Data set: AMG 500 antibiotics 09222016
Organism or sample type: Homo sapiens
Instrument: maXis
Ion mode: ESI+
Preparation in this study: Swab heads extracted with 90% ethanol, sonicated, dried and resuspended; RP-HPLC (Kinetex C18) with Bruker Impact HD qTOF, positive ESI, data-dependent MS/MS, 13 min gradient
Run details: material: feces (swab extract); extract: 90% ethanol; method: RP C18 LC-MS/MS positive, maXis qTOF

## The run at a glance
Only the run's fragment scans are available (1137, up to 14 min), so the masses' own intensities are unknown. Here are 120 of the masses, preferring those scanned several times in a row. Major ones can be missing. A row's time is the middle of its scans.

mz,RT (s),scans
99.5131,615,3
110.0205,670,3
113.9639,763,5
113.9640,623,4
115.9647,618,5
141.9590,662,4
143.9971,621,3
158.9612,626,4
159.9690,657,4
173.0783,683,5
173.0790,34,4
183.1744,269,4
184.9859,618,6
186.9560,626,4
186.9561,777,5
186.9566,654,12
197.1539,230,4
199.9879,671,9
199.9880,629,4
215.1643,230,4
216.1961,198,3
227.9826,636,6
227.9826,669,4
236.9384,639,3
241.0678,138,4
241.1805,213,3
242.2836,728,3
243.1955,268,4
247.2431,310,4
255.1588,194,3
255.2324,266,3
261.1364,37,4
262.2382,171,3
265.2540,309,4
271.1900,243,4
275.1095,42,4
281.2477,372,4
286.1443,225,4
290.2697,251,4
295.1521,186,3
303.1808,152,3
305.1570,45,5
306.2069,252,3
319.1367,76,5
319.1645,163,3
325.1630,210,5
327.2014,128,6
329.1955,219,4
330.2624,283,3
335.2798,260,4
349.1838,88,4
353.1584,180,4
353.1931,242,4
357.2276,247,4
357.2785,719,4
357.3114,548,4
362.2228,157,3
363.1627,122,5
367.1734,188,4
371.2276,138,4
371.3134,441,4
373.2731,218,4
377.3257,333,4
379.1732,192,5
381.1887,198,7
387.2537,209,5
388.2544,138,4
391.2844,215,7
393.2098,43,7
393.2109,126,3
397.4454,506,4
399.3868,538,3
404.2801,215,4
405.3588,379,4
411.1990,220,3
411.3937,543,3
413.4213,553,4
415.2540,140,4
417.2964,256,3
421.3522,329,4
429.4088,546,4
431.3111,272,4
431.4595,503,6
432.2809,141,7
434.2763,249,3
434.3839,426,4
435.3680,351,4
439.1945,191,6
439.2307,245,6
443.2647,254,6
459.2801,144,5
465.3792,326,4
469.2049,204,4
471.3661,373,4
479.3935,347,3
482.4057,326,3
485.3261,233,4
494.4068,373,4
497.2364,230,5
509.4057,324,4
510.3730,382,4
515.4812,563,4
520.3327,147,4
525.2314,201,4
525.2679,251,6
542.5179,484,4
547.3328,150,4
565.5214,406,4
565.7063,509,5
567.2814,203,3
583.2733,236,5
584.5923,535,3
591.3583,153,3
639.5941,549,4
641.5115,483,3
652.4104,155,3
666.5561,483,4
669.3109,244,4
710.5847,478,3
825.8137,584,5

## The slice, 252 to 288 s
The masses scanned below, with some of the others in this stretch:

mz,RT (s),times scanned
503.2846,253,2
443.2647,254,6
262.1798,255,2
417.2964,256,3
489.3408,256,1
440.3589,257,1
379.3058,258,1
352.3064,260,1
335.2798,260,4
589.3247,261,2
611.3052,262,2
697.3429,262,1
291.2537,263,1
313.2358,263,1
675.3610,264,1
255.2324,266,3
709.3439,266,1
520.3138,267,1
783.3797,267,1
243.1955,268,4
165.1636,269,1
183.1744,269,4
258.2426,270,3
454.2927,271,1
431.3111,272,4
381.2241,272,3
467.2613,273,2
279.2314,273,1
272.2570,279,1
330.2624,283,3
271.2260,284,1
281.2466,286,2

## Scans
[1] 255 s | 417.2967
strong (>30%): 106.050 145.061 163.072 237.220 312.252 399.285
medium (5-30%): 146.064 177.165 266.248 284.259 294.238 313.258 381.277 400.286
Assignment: Ion C21H41N2O6+, likely [M+H]+ of C21H40N2O6; structure open.
Ranked candidates for C21H40N2O6 [M+H]+: CCCCCCCCCCCCCC(O)CC(=O)NCC(=O)NC(CO)C(=O)O (in silico), p=0.20 | CC(C)CCCCCCCCCCC(O)CC(=O)NCC(=O)NC(CO)C(=O)O (in silico), p=0.04 | not listed, p=0.76
Peak formulas, by exact mass: 399.285: C21H39N2O5+ (H2O lost) | 381.277: C21H37N2O4+ (2 H2O lost) | 312.252: C18H34NO3+ (C3H7NO3 lost) | 284.259: C17H34NO2+ (C4H7NO4 lost) | 266.248: C17H32NO+ (C4H9NO5 lost) | 237.220: C16H29O+ (C5H12N2O5 lost) | 177.165: C13H21+ | 163.072: C5H11N2O4+ | 145.061: C5H9N2O3+ | 106.050: C3H8NO3+

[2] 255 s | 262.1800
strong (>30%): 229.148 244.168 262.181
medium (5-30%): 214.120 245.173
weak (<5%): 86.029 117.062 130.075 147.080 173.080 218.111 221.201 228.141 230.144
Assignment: Tentative composition C16H24NO2+. A better scan would help confirm this.
Peak formulas, by exact mass: 262.181: precursor | 244.168: C16H22NO+ (H2O lost) | 147.080: C10H11O+ (C6H13NO lost)

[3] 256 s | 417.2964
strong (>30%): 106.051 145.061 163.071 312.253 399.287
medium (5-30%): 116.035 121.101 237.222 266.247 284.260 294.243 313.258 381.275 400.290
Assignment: Ion C21H41N2O6+, likely [M+H]+ of C21H40N2O6; structure open.
Ranked candidates for C21H40N2O6 [M+H]+: CCCCCCCCCCCCCC(O)CC(=O)NCC(=O)NC(CO)C(=O)O (in silico), p=0.20 | CC(C)CCCCCCCCCCC(O)CC(=O)NCC(=O)NC(CO)C(=O)O (in silico), p=0.04 | not listed, p=0.76
Peak formulas, by exact mass: 399.287: C21H39N2O5+ (H2O lost) | 381.275: C21H37N2O4+ (2 H2O lost) | 312.253: C18H34NO3+ (C3H7NO3 lost) | 294.243: C18H32NO2+ (C3H9NO4 lost) | 284.260: C17H34NO2+ (C4H7NO4 lost) | 266.247: C17H32NO+ (C4H9NO5 lost) | 237.222: C16H29O+ (C5H12N2O5 lost) | 163.071: C5H11N2O4+ | 145.061: C5H9N2O3+ | 121.101: C9H13+ | 116.035: C4H6NO3+ | 106.051: C3H8NO3+

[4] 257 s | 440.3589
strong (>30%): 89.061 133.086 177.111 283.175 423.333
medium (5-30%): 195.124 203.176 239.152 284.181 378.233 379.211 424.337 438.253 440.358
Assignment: Ion C22H50NO7+, likely [M+NH4]+ of C22H46O7; structure open. Class: Organooxygen compounds.
Ranked candidates for C22H46O7 [M+NH4]+: CCCCCCCCCCOCCOCCOCCOCCOCCOCCO, p=0.18 | CCCCCCCC(C)COCCOCCOCCOCCOCCOCCO, p=0.04 | not listed, p=0.78
Peak formulas, by exact mass: 440.358: precursor | 423.333: C22H47O7+ (NH3 lost) | 283.175: C12H27O7+ (C10H23N lost) | 195.124: C8H19O5+ | 177.111: C8H17O4+ | 133.086: C6H13O3+ | 89.061: C4H9O2+

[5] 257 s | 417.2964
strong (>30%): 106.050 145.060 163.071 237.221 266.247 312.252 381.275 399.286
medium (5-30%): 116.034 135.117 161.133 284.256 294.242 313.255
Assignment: Ion C21H41N2O6+, likely [M+H]+ of C21H40N2O6; structure open.
Ranked candidates for C21H40N2O6 [M+H]+: CCCCCCCCCCCCCC(O)CC(=O)NCC(=O)NC(CO)C(=O)O (in silico), p=0.20 | CC(C)CCCCCCCCCCC(O)CC(=O)NCC(=O)NC(CO)C(=O)O (in silico), p=0.04 | not listed, p=0.76
Peak formulas, by exact mass: 399.286: C21H39N2O5+ (H2O lost) | 381.275: C21H37N2O4+ (2 H2O lost) | 312.252: C18H34NO3+ (C3H7NO3 lost) | 294.242: C18H32NO2+ (C3H9NO4 lost) | 284.256: C17H34NO2+ (C4H7NO4 lost) | 266.247: C17H32NO+ (C4H9NO5 lost) | 237.221: C16H29O+ (C5H12N2O5 lost) | 163.071: C5H11N2O4+ | 161.133: C12H17+ | 145.060: C5H9N2O3+ | 135.117: C10H15+ | 116.034: C4H6NO3+ | 106.050: C3H8NO3+

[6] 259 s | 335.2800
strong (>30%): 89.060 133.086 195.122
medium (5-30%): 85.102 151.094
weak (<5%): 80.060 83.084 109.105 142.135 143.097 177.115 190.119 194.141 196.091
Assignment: Ion C18H39O5+, likely [M+H]+ of C18H38O5; structure open.
Ranked candidates for C18H38O5 [M+H]+: 2-[2-[2-(2-decoxyethoxy)ethoxy]ethoxy]ethanol, CCCCCCCCCCOCCOCCOCCOCCO, p=0.44 | 2-[2-[2-[2-(8-methylnonoxy)ethoxy]ethoxy]ethoxy]ethanol, CC(C)CCCCCCCOCCOCCOCCOCCO, p=0.04 | 2-[2-[2-[2-(3-methylnonoxy)ethoxy]ethoxy]ethoxy]ethanol, CCCCCCC(C)CCOCCOCCOCCOCCO, p=0.03 | not listed, p=0.49
Peak formulas, by exact mass: 195.122: C8H19O5+ (C10H20 lost) | 85.102: C6H13+

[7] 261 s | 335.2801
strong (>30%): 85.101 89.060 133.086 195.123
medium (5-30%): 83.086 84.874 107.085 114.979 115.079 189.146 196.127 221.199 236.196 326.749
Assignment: Tentatively 2-[2-[2-(2-decoxyethoxy)ethoxy]ethoxy]ethanol, CCCCCCCCCCOCCOCCOCCOCCO or a related isomer (C18H38O5, [M+H]+).
Peak formulas, by exact mass: 195.123: C8H19O5+ (C10H20 lost) | 107.085: C8H11+ | 85.101: C6H13+ | 83.086: C6H11+

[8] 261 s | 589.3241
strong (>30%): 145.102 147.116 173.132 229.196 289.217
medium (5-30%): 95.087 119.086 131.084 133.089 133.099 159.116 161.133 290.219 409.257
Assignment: Losses from the precursor: C6H12O6 to 409.257. Low-mass fragments fit 95.087 C7H11+.

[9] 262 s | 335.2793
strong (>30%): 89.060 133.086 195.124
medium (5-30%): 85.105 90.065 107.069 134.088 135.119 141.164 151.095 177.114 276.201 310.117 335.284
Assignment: Tentatively 2-[2-[2-(2-decoxyethoxy)ethoxy]ethoxy]ethanol, CCCCCCCCCCOCCOCCOCCOCCO or a related isomer (C18H38O5, [M+H]+). Class: Organooxygen compounds.
Peak formulas, by exact mass: 335.284: precursor | 195.124: C8H19O5+ (C10H20 lost) | 141.164: C10H21+ (C8H18O5 lost) | 107.069: C4H11O3+

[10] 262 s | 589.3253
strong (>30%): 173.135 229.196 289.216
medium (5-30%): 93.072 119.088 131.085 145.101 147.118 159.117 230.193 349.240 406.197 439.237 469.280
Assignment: Low-mass fragments fit 93.072 C7H9+.

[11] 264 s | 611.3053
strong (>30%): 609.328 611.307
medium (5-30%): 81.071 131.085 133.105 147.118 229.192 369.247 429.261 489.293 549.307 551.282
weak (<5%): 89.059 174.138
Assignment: Losses from the precursor: C2H4O2 to 551.282. Low-mass fragments fit 89.059 C4H9O2+, 81.071 C6H9+.

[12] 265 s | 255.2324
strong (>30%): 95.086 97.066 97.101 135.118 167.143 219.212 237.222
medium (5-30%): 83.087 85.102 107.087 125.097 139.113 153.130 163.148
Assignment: Composition C16H31O2+; not identified further.
Peak formulas, by exact mass: 237.222: C16H29O+ (H2O lost) | 219.212: C16H27+ (2 H2O lost) | 167.143: C11H19O+ (C5H12O lost) | 139.113: C9H15O+ (C7H16O lost) | 135.118: C10H15+ | 125.097: C8H13O+ (C8H18O lost) | 107.087: C8H11+ | 97.101: C7H13+ (C9H18O2 lost) | 97.066: C6H9O+ (C10H22O lost) | 95.086: C7H11+ (C9H20O2 lost) | 85.102: C6H13+ (C10H18O2 lost) | 83.087: C6H11+ (C10H20O2 lost)

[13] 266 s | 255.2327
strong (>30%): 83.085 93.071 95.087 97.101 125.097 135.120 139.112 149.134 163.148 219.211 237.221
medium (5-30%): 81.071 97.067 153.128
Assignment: Composition C16H31O2+; not identified further.
Peak formulas, by exact mass: 237.221: C16H29O+ (H2O lost) | 219.211: C16H27+ (2 H2O lost) | 153.128: C10H17O+ (C6H14O lost) | 139.112: C9H15O+ (C7H16O lost) | 125.097: C8H13O+ (C8H18O lost) | 97.101: C7H13+ (C9H18O2 lost) | 97.067: C6H9O+ (C10H22O lost) | 95.087: C7H11+ (C9H20O2 lost) | 93.071: C7H9+ | 83.085: C6H11+ (C10H20O2 lost) | 81.071: C6H9+ (C10H22O2 lost)

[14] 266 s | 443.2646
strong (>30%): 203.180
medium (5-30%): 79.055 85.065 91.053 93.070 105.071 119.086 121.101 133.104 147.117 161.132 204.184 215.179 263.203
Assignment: Tentative composition C23H39O8+.
Ranked candidates for C23H38O8 [M+H]+: Cochliobolin E, CC(=O)OCC1C2C(COC3OC(CO)C(O)C(O)C3O)=C(C)C1(C)CCC2C(C)C, p=0.11 | not listed, p=0.89
Peak formulas, by exact mass: 263.203: C17H27O2+ (C6H12O6 lost) | 215.179: C16H23+ | 203.180: C15H23+ | 161.132: C12H17+ | 147.117: C11H15+ | 121.101: C9H13+ | 119.086: C9H11+ | 105.071: C8H9+ | 93.070: C7H9+ | 91.053: C7H7+ | 85.065: C5H9O+ | 79.055: C6H7+

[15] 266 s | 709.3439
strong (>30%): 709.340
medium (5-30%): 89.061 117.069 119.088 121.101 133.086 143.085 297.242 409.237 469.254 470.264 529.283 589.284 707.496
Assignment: Tentative composition C34H54NaO14+. A better scan would help confirm this.
Peak formulas, by exact mass: 709.340: precursor | 469.254: C26H38NaO6+ | 409.237: C24H34NaO4+ | 133.086: C6H13O3+ | 121.101: C9H13+ | 119.088: C9H11+ | 89.061: C4H9O2+

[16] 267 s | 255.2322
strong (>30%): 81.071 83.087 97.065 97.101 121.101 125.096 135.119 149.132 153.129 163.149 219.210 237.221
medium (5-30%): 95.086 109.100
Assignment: Composition C16H31O2+; not identified further.
Peak formulas, by exact mass: 237.221: C16H29O+ (H2O lost) | 219.210: C16H27+ (2 H2O lost) | 153.129: C10H17O+ (C6H14O lost) | 135.119: C10H15+ | 125.096: C8H13O+ (C8H18O lost) | 121.101: C9H13+ | 109.100: C8H13+ (C8H18O2 lost) | 97.101: C7H13+ (C9H18O2 lost) | 97.065: C6H9O+ (C10H22O lost) | 95.086: C7H11+ (C9H20O2 lost) | 83.087: C6H11+ (C10H20O2 lost) | 81.071: C6H9+ (C10H22O2 lost)

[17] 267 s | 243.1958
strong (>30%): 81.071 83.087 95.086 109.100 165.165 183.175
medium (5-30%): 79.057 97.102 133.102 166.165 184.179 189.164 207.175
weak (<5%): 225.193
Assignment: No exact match. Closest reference: FA 12:1;O ([M+H]+ 215.1642), shifted by +28.0313 (+C2H4). That gives C14H26O3 ([M+H]+). Suggests C2H4 more (chain two carbons longer, or two methyls). The formula is firmer than the structure.
Peak formulas, by exact mass: 207.175: C14H23O+ (2 H2O lost) | 189.164: C14H21+ (3 H2O lost) | 183.175: C12H23O+ (C2H4O2 lost) | 165.165: C12H21+ (C2H6O3 lost) | 133.102: C10H13+ | 109.100: C8H13+ (C6H14O3 lost) | 97.102: C7H13+ (C7H14O3 lost) | 95.086: C7H11+ (C7H16O3 lost) | 83.087: C6H11+ (C8H16O3 lost) | 81.071: C6H9+ (C8H18O3 lost)

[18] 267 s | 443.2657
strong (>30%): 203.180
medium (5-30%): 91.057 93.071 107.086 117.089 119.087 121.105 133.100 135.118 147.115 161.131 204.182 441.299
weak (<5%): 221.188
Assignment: Tentative composition C23H39O8+.
Ranked candidates for C23H38O8 [M+H]+: Cochliobolin E, CC(=O)OCC1C2C(COC3OC(CO)C(O)C(O)C3O)=C(C)C1(C)CCC2C(C)C, p=0.11 | not listed, p=0.89
Peak formulas, by exact mass: 221.188: C15H25O+ | 203.180: C15H23+ | 161.131: C12H17+ | 135.118: C10H15+ | 133.100: C10H13+ | 119.087: C9H11+ | 107.086: C8H11+ | 93.071: C7H9+

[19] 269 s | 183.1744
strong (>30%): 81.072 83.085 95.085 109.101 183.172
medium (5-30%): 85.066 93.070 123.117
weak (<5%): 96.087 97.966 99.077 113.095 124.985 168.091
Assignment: Tentatively Dodecanoic acid, CCCCCCCCCCCC(=O)O or a related isomer (C12H24O2, [M+H-H2O]+).
Peak formulas, by exact mass: 183.172: precursor | 123.117: C9H15+ (C3H8O lost) | 109.101: C8H13+ (C4H10O lost) | 95.085: C7H11+ (C5H12O lost) | 93.070: C7H9+ | 85.066: C5H9O+ (C7H14 lost) | 83.085: C6H11+ (C6H12O lost) | 81.072: C6H9+ (C6H14O lost)

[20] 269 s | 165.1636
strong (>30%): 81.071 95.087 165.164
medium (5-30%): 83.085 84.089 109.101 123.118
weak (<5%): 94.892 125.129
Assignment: Appears at about the same time as scan 19, and the two masses fit one molecule, C12H24O2, as [M+H-H2O]+ there and [M+H-2H2O]+ here. That would make the ion C12H21+.
Ranked candidates for C12H22O [M+H-H2O]+: Geosmin, CC1CCCC2(C)CCCCC12O, p=0.24 | 2,4,8-trimethylnona-2,7-dien-4-ol, CC(C)=CCCC(C)(O)C=C(C)C, p=0.10 | 3,7-dimethyldeca-1,6-dien-3-ol, C=CC(C)(O)CCC=C(C)CCC, p=0.05 | not listed, p=0.61
Peak formulas, by exact mass: 165.164: precursor | 123.118: C9H15+ (C3H6 lost) | 109.101: C8H13+ (C4H8 lost) | 95.087: C7H11+ (C5H10 lost) | 83.085: C6H11+ (C6H10 lost) | 81.071: C6H9+ (C6H12 lost)

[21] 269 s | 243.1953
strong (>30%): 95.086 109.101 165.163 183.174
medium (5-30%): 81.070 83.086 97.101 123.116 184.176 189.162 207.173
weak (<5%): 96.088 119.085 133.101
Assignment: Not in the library, but it fragments like FA 12:1;O offset by +28.0313 = +C2H4. Formula C14H26O3, [M+H]+. Probably C2H4 more (chain two carbons longer, or two methyls); the site is not known. The scaffold is a hypothesis.
Peak formulas, by exact mass: 207.173: C14H23O+ (2 H2O lost) | 189.162: C14H21+ (3 H2O lost) | 183.174: C12H23O+ (C2H4O2 lost) | 165.163: C12H21+ (C2H6O3 lost) | 133.101: C10H13+ | 123.116: C9H15+ (C5H12O3 lost) | 119.085: C9H11+ | 109.101: C8H13+ (C6H14O3 lost) | 97.101: C7H13+ (C7H14O3 lost) | 95.086: C7H11+ (C7H16O3 lost) | 83.086: C6H11+ (C8H16O3 lost) | 81.070: C6H9+ (C8H18O3 lost)

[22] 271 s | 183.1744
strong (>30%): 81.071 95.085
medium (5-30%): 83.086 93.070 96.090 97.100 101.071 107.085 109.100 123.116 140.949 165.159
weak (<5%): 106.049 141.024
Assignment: Ion C12H23O+, likely [M+H]+ of C12H22O; structure open.
Ranked candidates for C12H22O [M+H]+: Cyclododecanone, O=C1CCCCCCCCCCC1, p=0.06 | dodec-8-enal, CCCC=CCCCCCCC=O, p=0.04 | not listed, p=0.90
Peak formulas, by exact mass: 123.116: C9H15+ (C3H8O lost) | 109.100: C8H13+ (C4H10O lost) | 97.100: C7H13+ (C5H10O lost) | 95.085: C7H11+ (C5H12O lost) | 93.070: C7H9+ | 83.086: C6H11+ (C6H12O lost) | 81.071: C6H9+ (C6H14O lost)

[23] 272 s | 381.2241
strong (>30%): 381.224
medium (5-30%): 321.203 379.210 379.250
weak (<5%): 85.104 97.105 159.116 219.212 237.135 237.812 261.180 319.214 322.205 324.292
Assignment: Ion C19H34NaO6+, likely [M+Na]+ of C19H34O6; structure open. A better scan would help confirm this.
Peak formulas, by exact mass: 381.224: precursor | 321.203: C17H30NaO4+ (C2H4O2 lost) | 319.214: C16H31O6+ (C3H3Na lost) | 261.180: C15H26NaO2+ (C4H8O4 lost) | 237.135: C10H21O6+ (C9H13Na lost) | 219.212: C16H27+ (C3H7NaO6 lost)

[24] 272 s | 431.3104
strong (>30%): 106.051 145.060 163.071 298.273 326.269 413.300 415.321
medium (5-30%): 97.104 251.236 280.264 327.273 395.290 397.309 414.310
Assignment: Ion C22H43N2O6+, likely [M+H]+ of C22H42N2O6; structure open.
Ranked candidates for C22H42N2O6 [M+H]+: N-3-hydroxy-13-methyl-hexadecanoyl glycyl-serine, CC(C)CCCCCCCCCCCC(O)CC(=O)NCC(=O)NC(CO)C(=O)O, p=0.46 | CCCCCCCCCCCCCCC(O)CC(=O)NCC(=O)NC(CO)C(=O)O (in silico), p=0.04 | not listed, p=0.50
Peak formulas, by exact mass: 413.300: C22H41N2O5+ (H2O lost) | 395.290: C22H39N2O4+ (2 H2O lost) | 326.269: C19H36NO3+ (C3H7NO3 lost) | 298.273: C18H36NO2+ (C4H7NO4 lost) | 280.264: C18H34NO+ (C4H9NO5 lost) | 251.236: C17H31O+ (C5H12N2O5 lost) | 163.071: C5H11N2O4+ | 145.060: C5H9N2O3+ | 106.051: C3H8NO3+

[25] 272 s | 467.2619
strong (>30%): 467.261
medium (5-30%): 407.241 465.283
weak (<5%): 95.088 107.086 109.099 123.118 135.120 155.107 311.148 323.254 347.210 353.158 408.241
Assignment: Tentative composition C23H40NaO8+.
Peak formulas, by exact mass: 467.261: precursor | 407.241: C21H36NaO6+ (C2H4O2 lost) | 353.158: C16H26NaO7+ (C7H14O lost) | 347.210: C17H31O7+ (C6H9NaO lost) | 323.254: C18H36NaO3+ (C5H4O5 lost) | 155.107: C9H15O2+ | 123.118: C9H15+ | 107.086: C8H11+

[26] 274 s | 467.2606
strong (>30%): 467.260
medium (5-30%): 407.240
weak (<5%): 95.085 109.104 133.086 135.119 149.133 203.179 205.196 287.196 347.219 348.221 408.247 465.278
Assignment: Ion C23H40NaO8+, likely [M+Na]+ of C23H40O8; structure open.
Peak formulas, by exact mass: 467.260: precursor | 407.240: C21H36NaO6+ (C2H4O2 lost) | 287.196: C17H28NaO2+ (C6H12O6 lost) | 205.196: C15H25+ | 149.133: C11H17+ | 135.119: C10H15+ | 133.086: C6H13O3+

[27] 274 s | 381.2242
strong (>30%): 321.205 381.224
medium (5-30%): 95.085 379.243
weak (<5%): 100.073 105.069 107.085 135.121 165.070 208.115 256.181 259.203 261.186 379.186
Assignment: Ion C19H34NaO6+, likely [M+Na]+ of C19H34O6; structure open. A better scan would help confirm this.
Peak formulas, by exact mass: 381.224: precursor | 321.205: C17H30NaO4+ (C2H4O2 lost) | 259.203: C16H28NaO+ (C3H6O5 lost) | 165.070: C13H9+

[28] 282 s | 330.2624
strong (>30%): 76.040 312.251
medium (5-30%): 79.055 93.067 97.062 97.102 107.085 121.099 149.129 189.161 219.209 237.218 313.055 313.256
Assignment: Tentatively 3-hydroxyhexadecanoyl glycine, CCCCCCCCCCCCCC(O)CC(=O)NCC(=O)O or a related isomer (C18H35NO4, [M+H]+). A better scan would help confirm this.
Ranked candidates for C18H35NO4 [M+H]+: 3-hydroxyhexadecanoyl glycine, CCCCCCCCCCCCCC(O)CC(=O)NCC(=O)O, p=0.19 | not listed, p=0.81
Peak formulas, by exact mass: 312.251: C18H34NO3+ (H2O lost) | 219.209: C16H27+ | 107.085: C8H11+ | 97.102: C7H13+ | 79.055: C6H7+ | 76.040: C2H6NO2+

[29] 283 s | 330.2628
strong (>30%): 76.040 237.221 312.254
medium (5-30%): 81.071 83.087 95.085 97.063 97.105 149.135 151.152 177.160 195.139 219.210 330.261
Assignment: Composition C18H36NO4+; not identified further. Class: Carboxylic acids and derivatives.
Ranked candidates for C18H35NO4 [M+H]+: 3-hydroxyhexadecanoyl glycine, CCCCCCCCCCCCCC(O)CC(=O)NCC(=O)O, p=0.15 | not listed, p=0.85
Peak formulas, by exact mass: 312.254: C18H34NO3+ (H2O lost) | 237.221: C16H29O+ (C2H7NO3 lost) | 219.210: C16H27+ | 97.063: C6H9O+ | 95.085: C7H11+ | 83.087: C6H11+ | 81.071: C6H9+ | 76.040: C2H6NO2+

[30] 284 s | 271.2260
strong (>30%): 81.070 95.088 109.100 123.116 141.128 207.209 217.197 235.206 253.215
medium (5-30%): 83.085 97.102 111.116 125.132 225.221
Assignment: Composition C16H31O3+; not identified further.
Peak formulas, by exact mass: 253.215: C16H29O2+ (H2O lost) | 235.206: C16H27O+ (2 H2O lost) | 225.221: C15H29O+ (CH2O2 lost) | 217.197: C16H25+ (3 H2O lost) | 207.209: C15H27+ (CH2O2 + H2O lost) | 141.128: C9H17O+ (C7H14O2 lost) | 125.132: C9H17+ (C7H14O3 lost) | 123.116: C9H15+ (C7H16O3 lost) | 111.116: C8H15+ (C8H16O3 lost) | 109.100: C8H13+ (C8H18O3 lost) | 97.102: C7H13+ (C9H18O3 lost) | 83.085: C6H11+ (C10H20O3 lost) | 81.070: C6H9+ (C10H22O3 lost)

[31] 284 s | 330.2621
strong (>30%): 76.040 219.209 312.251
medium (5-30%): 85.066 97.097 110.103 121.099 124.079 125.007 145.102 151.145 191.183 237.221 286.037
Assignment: Tentatively 3-hydroxyhexadecanoyl glycine, CCCCCCCCCCCCCC(O)CC(=O)NCC(=O)O or a related isomer (C18H35NO4, [M+H]+). Class: Carboxylic acids and derivatives.
Ranked candidates for C18H35NO4 [M+H]+: 3-hydroxyhexadecanoyl glycine, CCCCCCCCCCCCCC(O)CC(=O)NCC(=O)O, p=0.22 | not listed, p=0.78
Peak formulas, by exact mass: 312.251: C18H34NO3+ (H2O lost) | 237.221: C16H29O+ (C2H7NO3 lost) | 219.209: C16H27+ | 145.102: C11H13+ | 85.066: C5H9O+ | 76.040: C2H6NO2+

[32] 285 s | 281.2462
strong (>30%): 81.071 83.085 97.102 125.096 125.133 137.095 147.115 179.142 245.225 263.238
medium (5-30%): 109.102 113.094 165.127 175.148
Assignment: Ion C18H33O2+, likely [M+H]+ of C18H32O2; structure open.
Peak formulas, by exact mass: 263.238: C18H31O+ (H2O lost) | 245.225: C18H29+ (2 H2O lost) | 179.142: C12H19O+ (C6H14O lost) | 165.127: C11H17O+ (C7H16O lost) | 137.095: C9H13O+ (C9H20O lost) | 125.133: C9H17+ (C9H16O2 lost) | 125.096: C8H13O+ (C10H20O lost) | 113.094: C7H13O+ (C11H20O lost) | 109.102: C8H13+ (C10H20O2 lost) | 97.102: C7H13+ (C11H20O2 lost) | 83.085: C6H11+ (C12H22O2 lost) | 81.071: C6H9+

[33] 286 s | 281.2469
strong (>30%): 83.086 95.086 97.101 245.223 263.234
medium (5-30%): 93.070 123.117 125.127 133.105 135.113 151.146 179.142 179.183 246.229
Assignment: Ion C18H33O2+, likely [M+H]+ of C18H32O2; structure open. Class: Fatty Acyls.
Peak formulas, by exact mass: 263.234: C18H31O+ (H2O lost) | 179.142: C12H19O+ (C6H14O lost) | 123.117: C9H15+ (C9H18O2 lost) | 97.101: C7H13+ (C11H20O2 lost) | 95.086: C7H11+ (C11H22O2 lost) | 93.070: C7H9+ (C11H24O2 lost) | 83.086: C6H11+ (C12H22O2 lost)

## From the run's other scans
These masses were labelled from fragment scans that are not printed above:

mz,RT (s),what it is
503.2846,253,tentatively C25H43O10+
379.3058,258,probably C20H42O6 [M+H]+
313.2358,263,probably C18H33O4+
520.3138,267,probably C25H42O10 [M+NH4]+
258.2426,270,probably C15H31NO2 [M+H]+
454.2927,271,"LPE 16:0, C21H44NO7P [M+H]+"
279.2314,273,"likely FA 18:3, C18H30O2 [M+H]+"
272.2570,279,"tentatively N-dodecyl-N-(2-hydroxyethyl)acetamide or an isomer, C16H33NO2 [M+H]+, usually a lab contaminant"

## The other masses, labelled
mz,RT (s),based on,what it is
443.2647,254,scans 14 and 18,tentatively C23H39O8+
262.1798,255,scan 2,tentatively C16H24NO2+
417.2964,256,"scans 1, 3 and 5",probably C21H40N2O6 [M+H]+
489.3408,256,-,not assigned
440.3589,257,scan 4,probably C22H46O7 [M+NH4]+
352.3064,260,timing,"probably [M+NH4]+ of the molecule that gives 335.2798 (C18H38O5), usually a lab contaminant"
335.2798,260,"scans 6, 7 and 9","tentatively 2-[2-[2-(2-decoxyethoxy)ethoxy]ethoxy]ethanol or an isomer, C18H38O5 [M+H]+, usually a lab contaminant"
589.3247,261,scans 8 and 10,not assigned
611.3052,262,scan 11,not assigned
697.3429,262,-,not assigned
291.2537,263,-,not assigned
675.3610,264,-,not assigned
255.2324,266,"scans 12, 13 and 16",C16H31O2+
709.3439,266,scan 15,tentatively C34H54NaO14+
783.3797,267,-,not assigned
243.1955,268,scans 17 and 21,probably C14H26O3 [M+H]+
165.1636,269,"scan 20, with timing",probably [M+H-2H2O]+ of the molecule that gives 183.1744 (tentatively Dodecanoic acid or an isomer)
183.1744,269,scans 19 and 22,"tentatively Dodecanoic acid or an isomer, C12H24O2 [M+H-H2O]+"
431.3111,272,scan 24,probably C22H42N2O6 [M+H]+
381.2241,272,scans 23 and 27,probably C19H34O6 [M+Na]+
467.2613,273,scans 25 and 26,probably C23H40O8 [M+Na]+
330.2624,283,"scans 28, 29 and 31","tentatively 3-hydroxyhexadecanoyl glycine or an isomer, C18H35NO4 [M+H]+"
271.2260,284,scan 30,C16H31O3+
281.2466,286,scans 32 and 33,probably C18H32O2 [M+H]+

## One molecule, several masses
- At 260 s, 2 masses probably come from one molecule, tentatively 2-[2-[2-(2-decoxyethoxy)ethoxy]ethoxy]ethanol or an isomer (C18H38O5), usually a lab contaminant: 335.2798 [M+H]+ and 352.3064 [M+NH4]+.
- At 269 s, 2 masses probably come from one molecule, tentatively Dodecanoic acid or an isomer (C12H24O2): 183.1744 [M+H-H2O]+ and 165.1636 [M+H-2H2O]+.